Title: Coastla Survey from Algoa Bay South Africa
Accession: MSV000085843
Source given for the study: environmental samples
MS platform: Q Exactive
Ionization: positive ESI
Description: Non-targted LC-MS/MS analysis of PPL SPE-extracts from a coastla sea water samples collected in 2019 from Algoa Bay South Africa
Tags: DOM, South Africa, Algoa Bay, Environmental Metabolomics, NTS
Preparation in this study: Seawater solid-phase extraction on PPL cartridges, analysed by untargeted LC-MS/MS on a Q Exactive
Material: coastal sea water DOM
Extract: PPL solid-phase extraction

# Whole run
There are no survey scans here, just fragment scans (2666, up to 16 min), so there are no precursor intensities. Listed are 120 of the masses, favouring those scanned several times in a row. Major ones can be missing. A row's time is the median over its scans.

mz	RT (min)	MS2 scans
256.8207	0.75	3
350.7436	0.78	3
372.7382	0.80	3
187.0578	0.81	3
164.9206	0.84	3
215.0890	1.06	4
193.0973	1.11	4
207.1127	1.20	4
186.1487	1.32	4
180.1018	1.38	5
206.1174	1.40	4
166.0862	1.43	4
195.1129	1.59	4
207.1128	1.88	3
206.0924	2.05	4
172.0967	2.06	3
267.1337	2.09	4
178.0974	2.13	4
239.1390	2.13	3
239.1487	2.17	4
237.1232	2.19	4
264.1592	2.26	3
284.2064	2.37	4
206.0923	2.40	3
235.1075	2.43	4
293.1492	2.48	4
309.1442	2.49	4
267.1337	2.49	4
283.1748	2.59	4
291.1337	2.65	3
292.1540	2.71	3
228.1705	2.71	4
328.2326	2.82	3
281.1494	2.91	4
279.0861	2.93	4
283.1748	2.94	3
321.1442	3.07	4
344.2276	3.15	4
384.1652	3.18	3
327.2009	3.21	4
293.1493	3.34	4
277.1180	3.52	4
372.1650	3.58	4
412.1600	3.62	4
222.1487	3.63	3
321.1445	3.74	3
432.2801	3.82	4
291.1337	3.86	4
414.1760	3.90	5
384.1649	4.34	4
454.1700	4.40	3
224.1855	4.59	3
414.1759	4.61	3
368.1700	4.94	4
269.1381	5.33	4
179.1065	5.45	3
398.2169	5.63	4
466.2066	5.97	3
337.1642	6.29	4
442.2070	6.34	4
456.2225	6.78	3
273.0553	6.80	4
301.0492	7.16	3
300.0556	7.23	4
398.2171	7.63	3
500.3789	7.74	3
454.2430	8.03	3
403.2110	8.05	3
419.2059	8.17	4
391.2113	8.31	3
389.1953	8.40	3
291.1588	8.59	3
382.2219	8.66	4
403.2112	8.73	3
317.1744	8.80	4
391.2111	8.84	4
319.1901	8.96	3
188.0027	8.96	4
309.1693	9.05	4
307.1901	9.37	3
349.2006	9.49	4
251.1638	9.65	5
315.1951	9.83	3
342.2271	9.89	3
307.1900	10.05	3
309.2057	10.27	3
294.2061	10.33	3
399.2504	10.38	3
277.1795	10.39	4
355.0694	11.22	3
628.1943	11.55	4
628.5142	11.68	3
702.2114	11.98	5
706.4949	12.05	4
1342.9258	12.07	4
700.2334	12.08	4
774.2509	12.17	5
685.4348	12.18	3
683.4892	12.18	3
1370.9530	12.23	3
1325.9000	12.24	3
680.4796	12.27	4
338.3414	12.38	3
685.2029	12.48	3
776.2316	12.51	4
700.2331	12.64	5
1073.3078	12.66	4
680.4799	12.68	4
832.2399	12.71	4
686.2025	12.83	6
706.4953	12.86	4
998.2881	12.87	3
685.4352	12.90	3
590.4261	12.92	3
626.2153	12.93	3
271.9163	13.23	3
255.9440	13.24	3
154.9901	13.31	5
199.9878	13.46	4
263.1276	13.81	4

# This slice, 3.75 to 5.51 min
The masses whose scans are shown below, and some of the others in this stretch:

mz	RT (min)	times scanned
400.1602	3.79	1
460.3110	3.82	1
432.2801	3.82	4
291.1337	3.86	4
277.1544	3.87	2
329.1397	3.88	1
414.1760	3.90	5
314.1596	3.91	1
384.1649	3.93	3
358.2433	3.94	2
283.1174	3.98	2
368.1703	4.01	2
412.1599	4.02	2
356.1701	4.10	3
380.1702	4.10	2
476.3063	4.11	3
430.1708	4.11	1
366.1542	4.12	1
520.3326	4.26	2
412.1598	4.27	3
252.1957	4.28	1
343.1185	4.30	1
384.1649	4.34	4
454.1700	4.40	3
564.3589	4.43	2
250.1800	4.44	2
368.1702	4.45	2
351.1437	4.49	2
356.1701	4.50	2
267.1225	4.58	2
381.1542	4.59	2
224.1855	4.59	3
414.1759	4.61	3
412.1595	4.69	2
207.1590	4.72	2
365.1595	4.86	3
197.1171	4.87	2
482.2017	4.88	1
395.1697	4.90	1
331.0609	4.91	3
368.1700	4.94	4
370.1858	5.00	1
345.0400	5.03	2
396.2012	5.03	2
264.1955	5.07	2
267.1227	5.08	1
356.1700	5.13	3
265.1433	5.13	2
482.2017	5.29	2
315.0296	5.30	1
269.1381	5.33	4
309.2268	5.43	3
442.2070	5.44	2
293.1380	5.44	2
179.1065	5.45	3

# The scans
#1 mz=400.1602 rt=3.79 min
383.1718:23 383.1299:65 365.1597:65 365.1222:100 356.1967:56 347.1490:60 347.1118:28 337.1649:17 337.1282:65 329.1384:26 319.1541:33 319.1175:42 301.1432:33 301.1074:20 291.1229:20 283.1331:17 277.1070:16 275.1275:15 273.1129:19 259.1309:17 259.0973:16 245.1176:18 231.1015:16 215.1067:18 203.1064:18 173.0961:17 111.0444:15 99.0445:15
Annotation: Likely formula C18H22O9 ([M+NH4]+, ion C18H26NO9+).
Annotated peaks:
- 365.1222 C18H21O8+
- 347.1118 C18H19O7+
- 337.1282 C17H21O7+
- 319.1175 C17H19O6+
- 301.1074 C17H17O5+
- 291.1229 C16H19O5+
- 277.1070 C15H17O5+
- 275.1275 C16H19O4+
- 273.1129 C16H17O4+
- 259.0973 C15H15O4+
- 245.1176 C15H17O3+
- 231.1015 C14H15O3+
- 215.1067 C14H15O2+
- 203.1064 C13H15O2+
- 111.0444 C6H7O2+
- 99.0445 C5H7O2+

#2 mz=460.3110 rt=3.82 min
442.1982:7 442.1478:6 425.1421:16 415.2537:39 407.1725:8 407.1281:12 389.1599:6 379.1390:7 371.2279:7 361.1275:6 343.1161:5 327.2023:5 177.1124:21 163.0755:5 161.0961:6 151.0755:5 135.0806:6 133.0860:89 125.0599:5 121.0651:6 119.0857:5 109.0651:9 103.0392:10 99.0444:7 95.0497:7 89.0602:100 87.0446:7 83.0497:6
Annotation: Likely formula C20H42O10 ([M+NH4]+, ion C20H46NO10+). Likely class: Organooxygen compounds.
Annotated peaks:
- 415.2537 C18H39O10+
- 371.2279 C16H35O9+
- 327.2023 C14H31O8+
- 177.1124 C8H17O4+
- 163.0755 C10H11O2+
- 151.0755 C9H11O2+
- 125.0599 C7H9O2+
- 121.0651 C8H9O+
- 119.0857 C9H11+
- 109.0651 C7H9O+
- 103.0392 C4H7O3+
- 99.0444 C5H7O2+
- 95.0497 C6H7O+
- 89.0602 C4H9O2+
- 87.0446 C4H7O2+
- 83.0497 C5H7O+

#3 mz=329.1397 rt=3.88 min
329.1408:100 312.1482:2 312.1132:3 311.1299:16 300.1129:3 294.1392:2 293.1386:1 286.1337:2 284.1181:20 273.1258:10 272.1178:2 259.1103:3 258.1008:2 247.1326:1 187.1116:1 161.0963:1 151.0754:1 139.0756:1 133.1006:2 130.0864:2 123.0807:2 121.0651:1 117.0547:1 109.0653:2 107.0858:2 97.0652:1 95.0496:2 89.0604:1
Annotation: Tentative composition C20H17N4O+.
Annotated peaks:
- 329.1408 C20H17N4O+ (precursor)
- 312.1132 C20H14N3O+
- 311.1299 C20H15N4+
- 300.1129 C19H14N3O+
- 286.1337 C19H16N3+
- 284.1181 C19H14N3+
- 273.1258 C18H15N3+•
- 272.1178 C18H14N3+
- 259.1103 C17H13N3+•
- 121.0651 C8H9O+
- 109.0653 C7H9O+
- 107.0858 C8H11+
- 97.0652 C6H9O+
- 95.0496 C6H7O+

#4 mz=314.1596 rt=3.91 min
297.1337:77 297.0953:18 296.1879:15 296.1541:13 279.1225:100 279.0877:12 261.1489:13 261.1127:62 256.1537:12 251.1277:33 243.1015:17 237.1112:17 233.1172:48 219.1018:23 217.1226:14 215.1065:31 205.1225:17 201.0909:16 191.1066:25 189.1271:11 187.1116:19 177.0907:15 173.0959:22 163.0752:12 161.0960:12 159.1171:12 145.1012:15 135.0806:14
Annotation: Likely formula C15H20O6 ([M+NH4]+, ion C15H24NO6+).
Annotated peaks:
- 297.1337 C15H21O6+
- 279.1225 C15H19O5+
- 261.1127 C15H17O4+
- 256.1537 C13H22NO4+
- 251.1277 C14H19O4+
- 243.1015 C15H15O3+
- 233.1172 C14H17O3+
- 219.1018 C13H15O3+
- 217.1226 C14H17O2+
- 215.1065 C14H15O2+
- 205.1225 C13H17O2+
- 201.0909 C13H13O2+
- 191.1066 C12H15O2+
- 189.1271 C13H17O+
- 187.1116 C13H15O+
- 177.0907 C11H13O2+
- 163.0752 C10H11O2+
- 159.1171 C12H15+

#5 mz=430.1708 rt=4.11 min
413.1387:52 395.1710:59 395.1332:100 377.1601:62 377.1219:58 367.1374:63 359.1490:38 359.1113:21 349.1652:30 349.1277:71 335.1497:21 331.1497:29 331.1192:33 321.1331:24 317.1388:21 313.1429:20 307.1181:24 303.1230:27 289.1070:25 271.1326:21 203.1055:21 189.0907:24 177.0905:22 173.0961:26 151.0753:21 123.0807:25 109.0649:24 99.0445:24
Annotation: Likely formula C19H24O10 ([M+NH4]+, ion C19H28NO10+).
Annotated peaks:
- 395.1332 C19H23O9+
- 349.1277 C18H21O7+
- 335.1497 C18H23O6+
- 321.1331 C17H21O6+
- 317.1388 C18H21O5+
- 307.1181 C16H19O6+
- 303.1230 C17H19O5+
- 289.1070 C16H17O5+
- 271.1326 C17H19O3+
- 189.0907 C12H13O2+
- 177.0905 C11H13O2+
- 151.0753 C9H11O2+
- 109.0649 C7H9O+
- 99.0445 C5H7O2+

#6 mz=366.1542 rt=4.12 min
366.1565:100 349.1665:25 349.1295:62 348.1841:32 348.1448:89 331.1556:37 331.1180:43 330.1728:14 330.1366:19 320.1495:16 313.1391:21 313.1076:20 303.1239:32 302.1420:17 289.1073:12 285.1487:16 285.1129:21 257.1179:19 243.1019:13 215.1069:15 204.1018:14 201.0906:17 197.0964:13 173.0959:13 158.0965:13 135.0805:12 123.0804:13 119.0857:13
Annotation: Ion formula C18H24NO7+; adduct and structure open.
Annotated peaks:
- 366.1565 C18H24NO7+ (precursor)
- 348.1448 C18H22NO6+
- 331.1180 C18H19O6+
- 320.1495 C17H22NO5+
- 313.1076 C18H17O5+
- 289.1073 C16H17O5+
- 285.1129 C17H17O4+
- 257.1179 C16H17O3+
- 243.1019 C15H15O3+
- 215.1069 C14H15O2+
- 204.1018 C12H14NO2+
- 201.0906 C13H13O2+
- 197.0964 C14H13O+
- 158.0965 C11H12N+
- 119.0857 C9H11+

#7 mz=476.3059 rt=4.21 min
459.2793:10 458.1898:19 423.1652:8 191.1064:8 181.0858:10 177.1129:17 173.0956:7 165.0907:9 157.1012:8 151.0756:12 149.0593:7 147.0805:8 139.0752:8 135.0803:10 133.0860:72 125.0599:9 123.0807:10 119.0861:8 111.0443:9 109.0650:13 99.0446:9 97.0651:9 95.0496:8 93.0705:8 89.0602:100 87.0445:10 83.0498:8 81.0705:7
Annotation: Likely decaethylene glycol, OCCOCCOCCOCCOCCOCCOCCOCCOCCOCCO (C20H42O11, [M+NH4]+). Likely class: Organooxygen compounds.
Possible structures for C20H42O11 [M+NH4]+ (probability):
- 81% decaethylene glycol, OCCOCCOCCOCCOCCOCCOCCOCCOCCOCCO
- 19% other
Annotated peaks:
- 459.2793 C20H43O11+
- 191.1064 C12H15O2+
- 181.0858 C10H13O3+
- 177.1129 C8H17O4+ (piece *CCOCCOCCOCCO)
- 165.0907 C10H13O2+
- 157.1012 C12H13+
- 151.0756 C9H11O2+
- 149.0593 C9H9O2+
- 147.0805 C10H11O+
- 139.0752 C8H11O2+
- 125.0599 C7H9O2+
- 119.0861 C9H11+
- 111.0443 C6H7O2+
- 109.0650 C7H9O+
- 99.0446 C5H7O2+
- 97.0651 C6H9O+
- 95.0496 C6H7O+
- 93.0705 C7H9+
- 89.0602 C4H9O2+ (piece *CCOCCO)
- 87.0445 C4H7O2+
- 83.0498 C5H7O+
- 81.0705 C6H9+

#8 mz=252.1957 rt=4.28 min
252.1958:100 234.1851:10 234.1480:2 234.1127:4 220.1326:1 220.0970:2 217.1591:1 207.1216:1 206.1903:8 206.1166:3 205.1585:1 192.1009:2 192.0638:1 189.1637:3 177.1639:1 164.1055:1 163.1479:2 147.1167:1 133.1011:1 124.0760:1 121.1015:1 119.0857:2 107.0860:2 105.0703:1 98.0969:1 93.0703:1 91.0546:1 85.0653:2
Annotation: Ion formula C15H26NO2+; adduct and structure open.
Annotated peaks:
- 252.1958 C15H26NO2+ (precursor)
- 234.1851 C15H24NO+
- 217.1591 C15H21O+
- 206.1903 C14H24N+
- 205.1585 C14H21O+
- 189.1637 C14H21+
- 177.1639 C13H21+
- 163.1479 C12H19+
- 147.1167 C11H15+
- 124.0760 C7H10NO+
- 119.0857 C9H11+
- 107.0860 C8H11+
- 105.0703 C8H9+
- 98.0969 C6H12N+
- 93.0703 C7H9+
- 91.0546 C7H7+
- 85.0653 C5H9O+

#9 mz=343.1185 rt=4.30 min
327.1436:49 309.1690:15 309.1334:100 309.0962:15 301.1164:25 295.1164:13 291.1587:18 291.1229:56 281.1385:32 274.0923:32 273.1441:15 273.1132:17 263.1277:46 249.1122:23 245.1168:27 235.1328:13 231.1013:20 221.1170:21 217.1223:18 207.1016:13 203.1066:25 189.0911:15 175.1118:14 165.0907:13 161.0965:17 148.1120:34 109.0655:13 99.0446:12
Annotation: Ion formula C20H15N4O2+; adduct and structure open. A better scan would help confirm this.

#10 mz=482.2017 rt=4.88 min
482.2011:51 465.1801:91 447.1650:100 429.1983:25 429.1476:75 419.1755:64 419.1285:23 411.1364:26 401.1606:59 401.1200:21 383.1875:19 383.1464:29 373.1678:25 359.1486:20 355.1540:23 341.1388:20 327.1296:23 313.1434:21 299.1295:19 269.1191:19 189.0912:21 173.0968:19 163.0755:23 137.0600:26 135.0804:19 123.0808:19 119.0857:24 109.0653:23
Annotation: Ion formula C23H32NO10+; adduct and structure open.
Annotated peaks:
- 482.2011 C23H32NO10+ (precursor)
- 447.1650 C23H27O9+
- 429.1983 C20H31NO9+•
- 401.1606 C22H25O7+
- 359.1486 C20H23O6+
- 355.1540 C21H23O5+
- 341.1388 C20H21O5+
- 327.1296 C12H23O10+
- 313.1434 C19H21O4+
- 269.1191 C20H15N+•
- 189.0912 C12H13O2+
- 163.0755 C10H11O2+
- 137.0600 C8H9O2+
- 119.0857 C9H11+
- 109.0653 C7H9O+

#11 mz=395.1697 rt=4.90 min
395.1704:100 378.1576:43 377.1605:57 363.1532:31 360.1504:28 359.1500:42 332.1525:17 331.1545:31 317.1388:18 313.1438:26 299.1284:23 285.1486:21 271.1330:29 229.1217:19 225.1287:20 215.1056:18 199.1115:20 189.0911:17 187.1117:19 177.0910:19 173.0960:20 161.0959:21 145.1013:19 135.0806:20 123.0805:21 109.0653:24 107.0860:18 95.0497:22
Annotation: Ion formula C20H27O8+; adduct and structure open.
Annotated peaks:
- 395.1704 C20H27O8+ (precursor)
- 377.1605 C20H25O7+
- 359.1500 C20H23O6+
- 331.1545 C19H23O5+
- 317.1388 C18H21O5+
- 313.1438 C19H21O4+
- 299.1284 C18H19O4+
- 285.1486 C18H21O3+
- 271.1330 C17H19O3+
- 229.1217 C15H17O2+
- 199.1115 C14H15O+
- 189.0911 C12H13O2+
- 187.1117 C13H15O+
- 177.0910 C11H13O2+
- 109.0653 C7H9O+
- 107.0860 C8H11+
- 95.0497 C6H7O+

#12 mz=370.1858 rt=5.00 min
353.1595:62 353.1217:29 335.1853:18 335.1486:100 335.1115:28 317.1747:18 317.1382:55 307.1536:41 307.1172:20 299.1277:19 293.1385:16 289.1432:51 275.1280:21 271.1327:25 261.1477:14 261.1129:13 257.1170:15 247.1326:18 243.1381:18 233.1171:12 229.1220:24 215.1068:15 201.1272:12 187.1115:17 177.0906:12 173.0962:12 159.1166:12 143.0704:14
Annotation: Likely formula C18H24O7 ([M+NH4]+, ion C18H28NO7+).
Annotated peaks:
- 353.1595 C18H25O7+
- 335.1486 C18H23O6+
- 317.1382 C18H21O5+
- 307.1536 C17H23O5+
- 307.1172 C16H19O6+
- 299.1277 C18H19O4+
- 293.1385 C16H21O5+
- 289.1432 C17H21O4+
- 275.1280 C16H19O4+
- 271.1327 C17H19O3+
- 261.1477 C16H21O3+
- 261.1129 C15H17O4+
- 257.1170 C16H17O3+
- 247.1326 C15H19O3+
- 243.1381 C16H19O2+
- 233.1171 C14H17O3+
- 229.1220 C15H17O2+
- 201.1272 C14H17O+
- 187.1115 C13H15O+
- 177.0906 C11H13O2+
- 159.1166 C12H15+
- 143.0704 C7H11O3+

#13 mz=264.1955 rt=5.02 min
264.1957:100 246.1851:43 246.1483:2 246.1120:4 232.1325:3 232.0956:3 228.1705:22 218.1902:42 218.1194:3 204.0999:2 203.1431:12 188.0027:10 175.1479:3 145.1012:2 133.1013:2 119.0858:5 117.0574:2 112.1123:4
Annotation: Likely formula C16H25NO2 ([M+H]+, ion C16H26NO2+).
Annotated peaks:
- 264.1957 C16H26NO2+ (precursor)
- 246.1851 C16H24NO+
- 218.1902 C15H24N+
- 203.1431 C14H19O+
- 175.1479 C13H19+
- 119.0858 C9H11+
- 112.1123 C7H14N+

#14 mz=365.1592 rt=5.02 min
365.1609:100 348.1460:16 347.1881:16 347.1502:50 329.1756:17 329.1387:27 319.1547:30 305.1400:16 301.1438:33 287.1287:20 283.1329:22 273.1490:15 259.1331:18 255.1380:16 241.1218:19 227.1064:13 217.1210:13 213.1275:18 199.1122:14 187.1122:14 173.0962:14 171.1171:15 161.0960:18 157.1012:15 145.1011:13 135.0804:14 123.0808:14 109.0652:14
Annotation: Ion formula C19H25O7+; adduct and structure open.
Annotated peaks:
- 365.1609 C19H25O7+ (precursor)
- 347.1502 C19H23O6+
- 329.1387 C19H21O5+
- 319.1547 C18H23O5+
- 301.1438 C18H21O4+
- 287.1287 C17H19O4+
- 283.1329 C18H19O3+
- 273.1490 C17H21O3+
- 259.1331 C16H19O3+
- 255.1380 C17H19O2+
- 241.1218 C16H17O2+
- 227.1064 C15H15O2+
- 213.1275 C15H17O+
- 199.1122 C14H15O+
- 187.1122 C13H15O+
- 171.1171 C13H15+
- 157.1012 C12H13+
- 109.0652 C7H9O+

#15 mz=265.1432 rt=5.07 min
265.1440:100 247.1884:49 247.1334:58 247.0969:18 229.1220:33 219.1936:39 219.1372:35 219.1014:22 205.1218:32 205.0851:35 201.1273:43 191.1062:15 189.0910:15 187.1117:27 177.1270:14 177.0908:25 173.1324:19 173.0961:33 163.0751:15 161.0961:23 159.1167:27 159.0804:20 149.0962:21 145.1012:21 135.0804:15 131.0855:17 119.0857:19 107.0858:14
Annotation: Ion formula C15H21O4+; adduct and structure open.
Annotated peaks:
- 265.1440 C15H21O4+ (precursor)
- 247.1334 C15H19O3+
- 229.1220 C15H17O2+
- 219.1372 C14H19O2+
- 219.1014 C13H15O3+
- 205.1218 C13H17O2+
- 205.0851 C12H13O3+
- 201.1273 C14H17O+
- 191.1062 C12H15O2+
- 189.0910 C12H13O2+
- 187.1117 C13H15O+
- 177.1270 C12H17O+
- 177.0908 C11H13O2+
- 173.1324 C13H17+
- 163.0751 C10H11O2+
- 159.1167 C12H15+
- 159.0804 C11H11O+
- 149.0962 C10H13O+
- 131.0855 C10H11+
- 119.0857 C9H11+
- 107.0858 C8H11+

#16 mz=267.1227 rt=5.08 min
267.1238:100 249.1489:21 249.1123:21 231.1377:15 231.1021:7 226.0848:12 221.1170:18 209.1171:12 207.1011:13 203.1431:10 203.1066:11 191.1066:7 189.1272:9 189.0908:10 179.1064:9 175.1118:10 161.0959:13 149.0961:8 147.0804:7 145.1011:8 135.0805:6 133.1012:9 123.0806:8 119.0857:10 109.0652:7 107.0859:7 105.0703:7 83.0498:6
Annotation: Ion formula C14H19O5+; adduct and structure open.
Annotated peaks:
- 267.1238 C14H19O5+ (precursor)
- 249.1123 C14H17O4+
- 231.1021 C14H15O3+
- 221.1170 C13H17O3+
- 209.1171 C12H17O3+
- 207.1011 C12H15O3+
- 203.1066 C13H15O2+
- 191.1066 C12H15O2+
- 189.1272 C13H17O+
- 189.0908 C12H13O2+
- 179.1064 C11H15O2+
- 175.1118 C12H15O+
- 149.0961 C10H13O+
- 147.0804 C10H11O+
- 119.0857 C9H11+
- 109.0652 C7H9O+
- 107.0859 C8H11+
- 105.0703 C8H9+
- 83.0498 C5H7O+

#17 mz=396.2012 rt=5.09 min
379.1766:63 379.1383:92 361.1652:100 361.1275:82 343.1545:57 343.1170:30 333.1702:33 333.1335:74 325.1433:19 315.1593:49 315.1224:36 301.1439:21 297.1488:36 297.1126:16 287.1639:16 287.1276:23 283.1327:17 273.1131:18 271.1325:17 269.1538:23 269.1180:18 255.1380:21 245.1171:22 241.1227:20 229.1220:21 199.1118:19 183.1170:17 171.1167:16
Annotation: Likely formula C20H26O7 ([M+NH4]+, ion C20H30NO7+).
Annotated peaks:
- 361.1652 C20H25O6+
- 343.1545 C20H23O5+
- 333.1702 C19H25O5+
- 333.1335 C18H21O6+
- 325.1433 C20H21O4+
- 315.1593 C19H23O4+
- 315.1224 C18H19O5+
- 301.1439 C18H21O4+
- 297.1488 C19H21O3+
- 297.1126 C18H17O4+
- 287.1639 C18H23O3+
- 287.1276 C17H19O4+
- 283.1327 C18H19O3+
- 271.1325 C17H19O3+
- 269.1538 C18H21O2+
- 269.1180 C17H17O3+
- 255.1380 C17H19O2+
- 245.1171 C15H17O3+
- 229.1220 C15H17O2+
- 199.1118 C14H15O+
- 183.1170 C14H15+
- 171.1167 C13H15+

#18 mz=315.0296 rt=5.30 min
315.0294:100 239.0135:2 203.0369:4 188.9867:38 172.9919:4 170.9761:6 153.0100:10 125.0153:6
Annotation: Likely formula C13H12Cl2N2O3 ([M+H]+, ion C13H13Cl2N2O3+). Likely class: Benzene and substituted derivatives.
Possible structures for C13H12Cl2N2O3 [M+H]+ (probability):
- 17% O=C(CO)OC(Cn1ccnc1)c1ccc(Cl)cc1Cl (in silico)
- 8% 2-[1-(2,4-dichlorophenyl)-2-imidazol-1-ylethoxy]acetic acid, O=C(O)COC(Cn1ccnc1)c1ccc(Cl)cc1Cl
- 75% other
Annotated peaks:
- 315.0294 C13H13Cl2N2O3+ (precursor)
- 239.0135 C11H9Cl2N2+
- 203.0369 C11H8ClN2+
- 188.9867 C8H7Cl2O+
- 172.9919 C8H7Cl2+
- 170.9761 C8H5Cl2+
- 153.0100 C8H6ClO+
- 125.0153 C7H6Cl+

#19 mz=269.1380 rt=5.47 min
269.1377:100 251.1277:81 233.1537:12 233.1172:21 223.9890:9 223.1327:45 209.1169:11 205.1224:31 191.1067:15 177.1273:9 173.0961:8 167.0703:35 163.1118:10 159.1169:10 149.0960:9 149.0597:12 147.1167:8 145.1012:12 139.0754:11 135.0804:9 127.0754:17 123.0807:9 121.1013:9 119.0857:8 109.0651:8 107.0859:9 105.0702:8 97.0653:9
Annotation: Likely formula C14H20O5 ([M+H]+, ion C14H21O5+).
Annotated peaks:
- 269.1377 C14H21O5+ (precursor)
- 251.1277 C14H19O4+
- 233.1172 C14H17O3+
- 223.1327 C13H19O3+
- 209.1169 C12H17O3+
- 205.1224 C13H17O2+
- 191.1067 C12H15O2+
- 177.1273 C12H17O+
- 167.0703 C9H11O3+
- 163.1118 C11H15O+
- 159.1169 C12H15+
- 149.0960 C10H13O+
- 149.0597 C9H9O2+
- 147.1167 C11H15+
- 139.0754 C8H11O2+
- 127.0754 C7H11O2+
- 119.0857 C9H11+
- 109.0651 C7H9O+
- 107.0859 C8H11+
- 105.0702 C8H9+
- 97.0653 C6H9O+

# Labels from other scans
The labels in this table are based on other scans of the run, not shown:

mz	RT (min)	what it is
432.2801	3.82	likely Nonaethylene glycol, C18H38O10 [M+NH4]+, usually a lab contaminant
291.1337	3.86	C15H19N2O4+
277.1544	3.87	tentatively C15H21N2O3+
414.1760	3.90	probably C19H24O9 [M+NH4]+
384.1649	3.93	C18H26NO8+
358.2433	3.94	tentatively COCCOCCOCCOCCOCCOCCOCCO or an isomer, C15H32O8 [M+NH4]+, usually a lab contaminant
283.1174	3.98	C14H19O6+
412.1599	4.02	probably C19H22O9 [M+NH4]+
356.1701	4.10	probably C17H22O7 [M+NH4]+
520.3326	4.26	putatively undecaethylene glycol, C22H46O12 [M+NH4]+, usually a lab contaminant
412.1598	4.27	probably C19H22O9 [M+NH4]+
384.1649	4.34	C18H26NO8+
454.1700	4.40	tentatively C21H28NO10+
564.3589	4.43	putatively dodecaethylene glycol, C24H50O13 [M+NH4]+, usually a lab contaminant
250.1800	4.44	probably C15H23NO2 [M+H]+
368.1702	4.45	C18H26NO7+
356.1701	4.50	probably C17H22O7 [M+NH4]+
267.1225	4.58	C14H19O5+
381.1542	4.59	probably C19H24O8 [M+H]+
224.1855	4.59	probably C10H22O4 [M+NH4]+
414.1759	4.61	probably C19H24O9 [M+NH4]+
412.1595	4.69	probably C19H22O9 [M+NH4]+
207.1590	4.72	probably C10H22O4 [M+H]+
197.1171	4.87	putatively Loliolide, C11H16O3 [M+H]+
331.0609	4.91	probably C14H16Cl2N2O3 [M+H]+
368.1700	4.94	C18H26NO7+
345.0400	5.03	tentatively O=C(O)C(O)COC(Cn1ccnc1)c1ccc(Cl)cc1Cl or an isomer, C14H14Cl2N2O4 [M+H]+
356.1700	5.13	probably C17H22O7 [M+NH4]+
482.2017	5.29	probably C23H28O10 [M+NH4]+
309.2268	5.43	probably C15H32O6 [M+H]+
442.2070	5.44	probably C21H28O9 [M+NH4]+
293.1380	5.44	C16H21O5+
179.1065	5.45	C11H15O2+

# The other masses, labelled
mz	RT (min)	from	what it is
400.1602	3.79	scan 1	probably C18H22O9 [M+NH4]+
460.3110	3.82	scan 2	probably C20H42O10 [M+NH4]+, in a PEG-type series, so probably a contaminant
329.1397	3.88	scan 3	tentatively C20H17N4O+
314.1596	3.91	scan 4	probably C15H20O6 [M+NH4]+
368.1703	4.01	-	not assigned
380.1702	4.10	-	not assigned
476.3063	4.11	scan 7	likely decaethylene glycol, C20H42O11 [M+NH4]+, usually a lab contaminant
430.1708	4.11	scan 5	probably C19H24O10 [M+NH4]+
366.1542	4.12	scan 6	C18H24NO7+
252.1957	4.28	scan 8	C15H26NO2+
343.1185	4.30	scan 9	probably C20H15N4O2+
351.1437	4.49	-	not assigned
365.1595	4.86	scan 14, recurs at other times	C19H25O7+ (perhaps background, or a peak's tail)
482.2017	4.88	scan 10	C23H32NO10+
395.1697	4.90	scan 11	C20H27O8+
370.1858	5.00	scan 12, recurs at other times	probably C18H24O7 [M+NH4]+ (perhaps background, or a peak's tail)
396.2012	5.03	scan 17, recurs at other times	probably C20H26O7 [M+NH4]+ (perhaps background, or a peak's tail)
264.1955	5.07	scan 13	probably C16H25NO2 [M+H]+
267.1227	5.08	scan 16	C14H19O5+
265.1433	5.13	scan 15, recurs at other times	C15H21O4+ (perhaps background, or a peak's tail)
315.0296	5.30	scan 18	probably C13H12Cl2N2O3 [M+H]+
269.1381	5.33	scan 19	probably C14H20O5 [M+H]+